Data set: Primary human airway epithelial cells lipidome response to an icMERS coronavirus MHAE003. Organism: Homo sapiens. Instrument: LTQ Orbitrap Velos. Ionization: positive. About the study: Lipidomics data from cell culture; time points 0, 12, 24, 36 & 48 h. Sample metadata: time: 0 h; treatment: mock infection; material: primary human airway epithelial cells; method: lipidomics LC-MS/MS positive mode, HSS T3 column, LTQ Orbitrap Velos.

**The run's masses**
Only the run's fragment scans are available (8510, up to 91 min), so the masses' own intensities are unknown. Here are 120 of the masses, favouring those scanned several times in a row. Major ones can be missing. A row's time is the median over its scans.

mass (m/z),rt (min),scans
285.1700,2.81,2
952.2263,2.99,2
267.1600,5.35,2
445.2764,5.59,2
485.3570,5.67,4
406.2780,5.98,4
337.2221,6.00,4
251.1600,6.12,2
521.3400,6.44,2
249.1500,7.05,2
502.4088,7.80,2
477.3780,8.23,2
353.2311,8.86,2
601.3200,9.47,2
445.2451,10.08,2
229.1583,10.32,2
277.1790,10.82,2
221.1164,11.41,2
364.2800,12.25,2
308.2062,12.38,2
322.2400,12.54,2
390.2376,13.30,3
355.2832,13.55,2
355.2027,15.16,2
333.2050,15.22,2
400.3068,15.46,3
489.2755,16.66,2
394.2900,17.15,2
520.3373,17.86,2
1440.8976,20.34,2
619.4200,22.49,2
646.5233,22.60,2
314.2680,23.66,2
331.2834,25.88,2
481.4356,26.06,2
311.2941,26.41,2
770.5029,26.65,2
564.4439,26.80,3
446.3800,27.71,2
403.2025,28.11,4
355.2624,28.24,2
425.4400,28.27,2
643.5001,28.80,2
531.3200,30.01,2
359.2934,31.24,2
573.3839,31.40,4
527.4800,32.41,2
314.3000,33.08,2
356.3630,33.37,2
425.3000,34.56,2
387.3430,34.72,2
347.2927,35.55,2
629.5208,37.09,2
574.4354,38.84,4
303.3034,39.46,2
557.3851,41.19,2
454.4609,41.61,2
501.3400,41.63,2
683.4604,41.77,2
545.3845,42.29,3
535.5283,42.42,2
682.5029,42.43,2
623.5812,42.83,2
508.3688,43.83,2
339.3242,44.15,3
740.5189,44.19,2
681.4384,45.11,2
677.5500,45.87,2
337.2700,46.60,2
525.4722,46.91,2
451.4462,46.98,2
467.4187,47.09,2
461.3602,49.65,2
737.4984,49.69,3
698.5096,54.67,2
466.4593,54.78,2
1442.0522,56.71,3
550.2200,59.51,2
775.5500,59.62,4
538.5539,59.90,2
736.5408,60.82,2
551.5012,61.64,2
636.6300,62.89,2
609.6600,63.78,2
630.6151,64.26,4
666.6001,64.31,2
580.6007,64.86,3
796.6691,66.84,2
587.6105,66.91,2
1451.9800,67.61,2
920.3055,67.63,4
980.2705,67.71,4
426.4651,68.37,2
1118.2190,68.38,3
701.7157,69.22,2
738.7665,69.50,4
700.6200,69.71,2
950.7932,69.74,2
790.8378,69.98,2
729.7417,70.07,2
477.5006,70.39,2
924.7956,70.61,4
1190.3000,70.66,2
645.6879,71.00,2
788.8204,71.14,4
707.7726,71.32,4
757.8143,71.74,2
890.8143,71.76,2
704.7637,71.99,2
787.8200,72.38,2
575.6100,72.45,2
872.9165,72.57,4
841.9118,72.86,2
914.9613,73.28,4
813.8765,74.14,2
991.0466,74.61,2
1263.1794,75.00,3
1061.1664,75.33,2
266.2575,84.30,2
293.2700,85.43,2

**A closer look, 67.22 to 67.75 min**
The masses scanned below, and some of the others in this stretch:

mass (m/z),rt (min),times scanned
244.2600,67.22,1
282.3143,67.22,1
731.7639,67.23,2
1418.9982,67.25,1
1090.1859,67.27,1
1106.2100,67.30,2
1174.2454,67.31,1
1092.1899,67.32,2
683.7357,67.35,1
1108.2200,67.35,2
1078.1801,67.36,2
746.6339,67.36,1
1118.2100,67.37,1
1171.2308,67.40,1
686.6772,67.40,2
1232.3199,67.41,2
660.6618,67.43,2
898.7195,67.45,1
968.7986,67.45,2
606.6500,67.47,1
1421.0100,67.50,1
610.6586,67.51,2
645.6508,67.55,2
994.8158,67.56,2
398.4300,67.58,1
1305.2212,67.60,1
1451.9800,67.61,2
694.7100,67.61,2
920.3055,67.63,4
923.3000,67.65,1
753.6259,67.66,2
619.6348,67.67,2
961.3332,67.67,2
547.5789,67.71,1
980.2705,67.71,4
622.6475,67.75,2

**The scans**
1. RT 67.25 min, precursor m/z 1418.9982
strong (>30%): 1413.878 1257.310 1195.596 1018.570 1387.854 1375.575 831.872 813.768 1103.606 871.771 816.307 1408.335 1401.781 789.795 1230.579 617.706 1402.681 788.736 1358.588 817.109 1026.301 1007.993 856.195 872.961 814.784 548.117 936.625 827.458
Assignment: Ion formula probably C77H146NO17P2+. A better scan would help confirm this. Much of the strong signal is not assigned to this ion.

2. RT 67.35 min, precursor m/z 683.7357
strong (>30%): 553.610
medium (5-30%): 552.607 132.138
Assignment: Likely inorganic or metal-containing ion. A better scan would help confirm this.

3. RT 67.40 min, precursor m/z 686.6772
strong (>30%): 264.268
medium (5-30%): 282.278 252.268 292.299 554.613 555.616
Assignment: Level 3: Cer 18:1;O2/28:1 | C46H89NO3 | [M+H-H2O]+. Double-bond positions are not determined.
Peak assignments: m/z 292.299 C20H38N+ | m/z 282.278 C18H36NO+ | m/z 264.268 C18H34N+ | m/z 252.268 C17H34N+

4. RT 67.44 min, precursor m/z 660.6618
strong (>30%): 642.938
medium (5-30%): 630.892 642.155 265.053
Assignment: Composition C44H86NO2+; not identified further. A better scan would help confirm this. Much of the strong signal is not assigned to this ion.

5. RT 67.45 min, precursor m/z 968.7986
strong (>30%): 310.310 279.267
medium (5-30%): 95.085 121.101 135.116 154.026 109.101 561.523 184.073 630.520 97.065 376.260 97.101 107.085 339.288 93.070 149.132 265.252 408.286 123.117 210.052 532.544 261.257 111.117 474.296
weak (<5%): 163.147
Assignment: Ion C57H111NO8P+, likely [M+H]+ of C57H110NO8P; structure open.
Chance of each structure for C57H110NO8P [M+H]+: CCCCCCCCC=CCCCCCCCC(=O)OC(COC=CCCCCCCCCCCCCCC)COP(=O)(O)OCCNC(=O)CCCCCCCCCCCCCCCCC 10% | something else 90%
Peak assignments: m/z 630.520 C36H73NO5P+ | m/z 561.523 C37H69O3+ | m/z 408.286 C20H43NO5P+ | m/z 339.288 C21H39O3+ | m/z 310.310 C20H40NO+ | m/z 279.267 C19H35O+ | m/z 265.252 C18H33O+ | m/z 261.257 C19H33+ | m/z 210.052 C6H13NO5P+ | m/z 184.073 C5H15NO4P+ | m/z 163.147 C12H19+ | m/z 154.026 C3H9NO4P+ | m/z 149.132 C11H17+ | m/z 135.116 C10H15+ | m/z 123.117 C9H15+ | m/z 121.101 C9H13+ | m/z 111.117 C8H15+ | m/z 109.101 C8H13+ | m/z 107.085 C8H11+ | m/z 97.101 C7H13+ | m/z 97.065 C6H9O+ | m/z 95.085 C7H11+ | m/z 93.070 C7H9+

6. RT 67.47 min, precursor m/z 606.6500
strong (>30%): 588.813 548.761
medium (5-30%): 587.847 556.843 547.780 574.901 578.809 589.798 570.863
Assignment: Likely inorganic or metal-containing ion. A better scan would help confirm this.

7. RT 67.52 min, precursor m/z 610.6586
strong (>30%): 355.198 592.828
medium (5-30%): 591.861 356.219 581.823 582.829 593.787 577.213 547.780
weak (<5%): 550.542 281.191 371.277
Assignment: Likely siloxane background ion. A better scan would help confirm this.

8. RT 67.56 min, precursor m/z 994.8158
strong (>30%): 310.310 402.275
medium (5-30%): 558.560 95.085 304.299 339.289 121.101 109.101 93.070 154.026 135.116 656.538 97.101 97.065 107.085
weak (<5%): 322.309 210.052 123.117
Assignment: Ion C59H113NO8P+, likely [M+H]+ of C59H112NO8P; structure open.
Peak assignments: m/z 656.538 C38H75NO5P+ | m/z 558.560 C38H72NO+ | m/z 339.289 C21H39O3+ | m/z 322.309 C21H40NO+ | m/z 310.310 C20H40NO+ | m/z 304.299 C21H38N+ | m/z 210.052 C6H13NO5P+ | m/z 154.026 C3H9NO4P+ | m/z 135.116 C10H15+ | m/z 123.117 C9H15+ | m/z 121.101 C9H13+ | m/z 109.101 C8H13+ | m/z 107.085 C8H11+ | m/z 97.101 C7H13+ | m/z 97.065 C6H9O+ | m/z 95.085 C7H11+ | m/z 93.070 C7H9+

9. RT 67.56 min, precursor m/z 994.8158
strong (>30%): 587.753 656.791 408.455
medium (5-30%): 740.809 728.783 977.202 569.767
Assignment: Ion formula probably C59H113NO8P+. A better scan would help confirm this.

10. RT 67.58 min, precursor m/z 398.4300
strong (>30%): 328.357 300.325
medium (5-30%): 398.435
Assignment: Ion formula probably C26H56NO+.
Peak assignments: m/z 398.435 C26H56NO+ precursor | m/z 328.357 C21H46NO+ loss of C5H10 | m/z 300.325 C19H42NO+ loss of C7H14

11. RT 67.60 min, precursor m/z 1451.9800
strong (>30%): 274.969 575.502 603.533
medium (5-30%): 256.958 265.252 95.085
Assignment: Ion C79H146NaO17P2+, likely [M+Na]+ of C79H146O17P2; structure open.
Peak assignments: m/z 274.969 C3H10NaO9P2+ | m/z 265.252 C18H33O+ | m/z 256.958 C3H8NaO8P2+ | m/z 95.085 C7H11+

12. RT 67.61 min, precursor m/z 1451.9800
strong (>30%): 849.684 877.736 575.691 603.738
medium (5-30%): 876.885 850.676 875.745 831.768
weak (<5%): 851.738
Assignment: Ion formula probably C79H146NaO17P2+. A better scan would help confirm this. Much of the strong signal is not assigned to this ion.

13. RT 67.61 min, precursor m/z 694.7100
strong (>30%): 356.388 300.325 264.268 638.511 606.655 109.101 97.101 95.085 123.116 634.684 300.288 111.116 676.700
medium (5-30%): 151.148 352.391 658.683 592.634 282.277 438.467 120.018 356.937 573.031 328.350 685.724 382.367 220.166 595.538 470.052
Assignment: Neutral losses: H2O to 676.700. By mass alone: 151.148 C11H19+, 123.116 C9H15+, 111.116 C8H15+, 109.101 C8H13+, 97.101 C7H13+, 95.085 C7H11+.

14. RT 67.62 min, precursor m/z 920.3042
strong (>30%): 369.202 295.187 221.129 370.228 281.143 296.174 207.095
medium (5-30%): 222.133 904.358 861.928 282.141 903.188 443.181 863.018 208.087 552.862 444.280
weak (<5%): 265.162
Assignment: Ion formula probably C39H54NO24+. A better scan would help confirm this. Much of the strong signal is not assigned to this ion.

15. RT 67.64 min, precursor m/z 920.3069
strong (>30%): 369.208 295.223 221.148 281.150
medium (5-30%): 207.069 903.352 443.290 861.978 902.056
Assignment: Ion formula probably C39H54NO24+. A better scan would help confirm this. Much of the strong signal is not assigned to this ion.

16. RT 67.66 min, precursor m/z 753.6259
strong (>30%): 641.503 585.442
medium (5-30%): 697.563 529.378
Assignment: Neutral losses: C4H8 to 697.563. Formula candidates: C51H81N2O2+ 0.08.

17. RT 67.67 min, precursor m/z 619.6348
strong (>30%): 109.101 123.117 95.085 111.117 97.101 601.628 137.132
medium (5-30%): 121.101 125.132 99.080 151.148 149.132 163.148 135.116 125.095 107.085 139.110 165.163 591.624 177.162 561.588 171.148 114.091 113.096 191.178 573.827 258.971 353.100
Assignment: Ion C42H83O2+, likely [M+H]+ of C42H82O2; structure open.
Peak assignments: m/z 601.628 C42H81O+ loss of H2O | m/z 191.178 C14H23+ | m/z 177.162 C13H21+ | m/z 165.163 C12H21+ | m/z 163.148 C12H19+ | m/z 151.148 C11H19+ | m/z 149.132 C11H17+ | m/z 139.110 C9H15O+ | m/z 137.132 C10H17+ | m/z 135.116 C10H15+ | m/z 125.132 C9H17+ | m/z 125.095 C8H13O+ | m/z 123.117 C9H15+ | m/z 121.101 C9H13+ | m/z 113.096 C7H13O+ | m/z 111.117 C8H15+ | m/z 109.101 C8H13+ | m/z 107.085 C8H11+ | m/z 99.080 C6H11O+ | m/z 97.101 C7H13+ | m/z 95.085 C7H11+

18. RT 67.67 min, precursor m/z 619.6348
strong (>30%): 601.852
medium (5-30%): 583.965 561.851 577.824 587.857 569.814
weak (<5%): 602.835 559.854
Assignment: Composition C42H83O2+; not identified further. A better scan would help confirm this.

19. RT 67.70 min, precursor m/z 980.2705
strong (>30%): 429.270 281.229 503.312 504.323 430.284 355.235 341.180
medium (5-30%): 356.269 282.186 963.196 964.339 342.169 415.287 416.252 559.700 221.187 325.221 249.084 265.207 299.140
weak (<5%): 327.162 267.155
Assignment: Likely siloxane background ion. A better scan would help confirm this.

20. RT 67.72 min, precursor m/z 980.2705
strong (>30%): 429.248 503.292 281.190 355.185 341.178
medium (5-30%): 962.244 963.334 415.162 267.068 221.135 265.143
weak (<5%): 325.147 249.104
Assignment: Likely siloxane background ion. A better scan would help confirm this.

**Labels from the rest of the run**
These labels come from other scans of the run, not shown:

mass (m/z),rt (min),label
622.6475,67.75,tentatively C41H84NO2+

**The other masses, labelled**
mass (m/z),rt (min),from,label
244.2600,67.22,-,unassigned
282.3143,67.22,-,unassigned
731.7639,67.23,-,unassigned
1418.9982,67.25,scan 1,tentatively C77H146NO17P2+ (the spectrum may be mixed)
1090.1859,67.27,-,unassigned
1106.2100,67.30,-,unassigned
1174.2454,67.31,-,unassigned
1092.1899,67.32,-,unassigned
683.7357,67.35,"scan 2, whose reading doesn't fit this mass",unassigned
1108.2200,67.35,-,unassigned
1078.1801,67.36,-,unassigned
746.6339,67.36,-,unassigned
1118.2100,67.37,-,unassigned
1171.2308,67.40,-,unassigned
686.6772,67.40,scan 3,"Cer 18:1;O2/28:1, C46H89NO3 [M+H-H2O]+"
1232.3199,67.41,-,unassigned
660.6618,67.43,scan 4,probably C44H86NO2+ (the spectrum may be mixed)
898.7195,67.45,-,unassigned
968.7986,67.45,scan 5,probably C57H110NO8P [M+H]+
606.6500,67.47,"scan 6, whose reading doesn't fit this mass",unassigned
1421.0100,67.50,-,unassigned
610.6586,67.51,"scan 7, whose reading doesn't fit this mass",unassigned
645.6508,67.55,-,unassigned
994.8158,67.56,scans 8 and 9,probably C59H112NO8P [M+H]+
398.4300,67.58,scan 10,tentatively C26H56NO+
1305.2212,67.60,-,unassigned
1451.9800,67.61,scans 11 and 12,probably C79H146O17P2 [M+Na]+
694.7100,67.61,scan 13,unassigned
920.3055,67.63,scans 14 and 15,tentatively C39H54NO24+ (the spectrum may be mixed)
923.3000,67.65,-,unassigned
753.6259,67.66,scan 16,unassigned
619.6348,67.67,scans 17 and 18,probably C42H82O2 [M+H]+
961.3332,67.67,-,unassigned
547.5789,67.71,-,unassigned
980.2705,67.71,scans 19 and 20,probably a siloxane background ion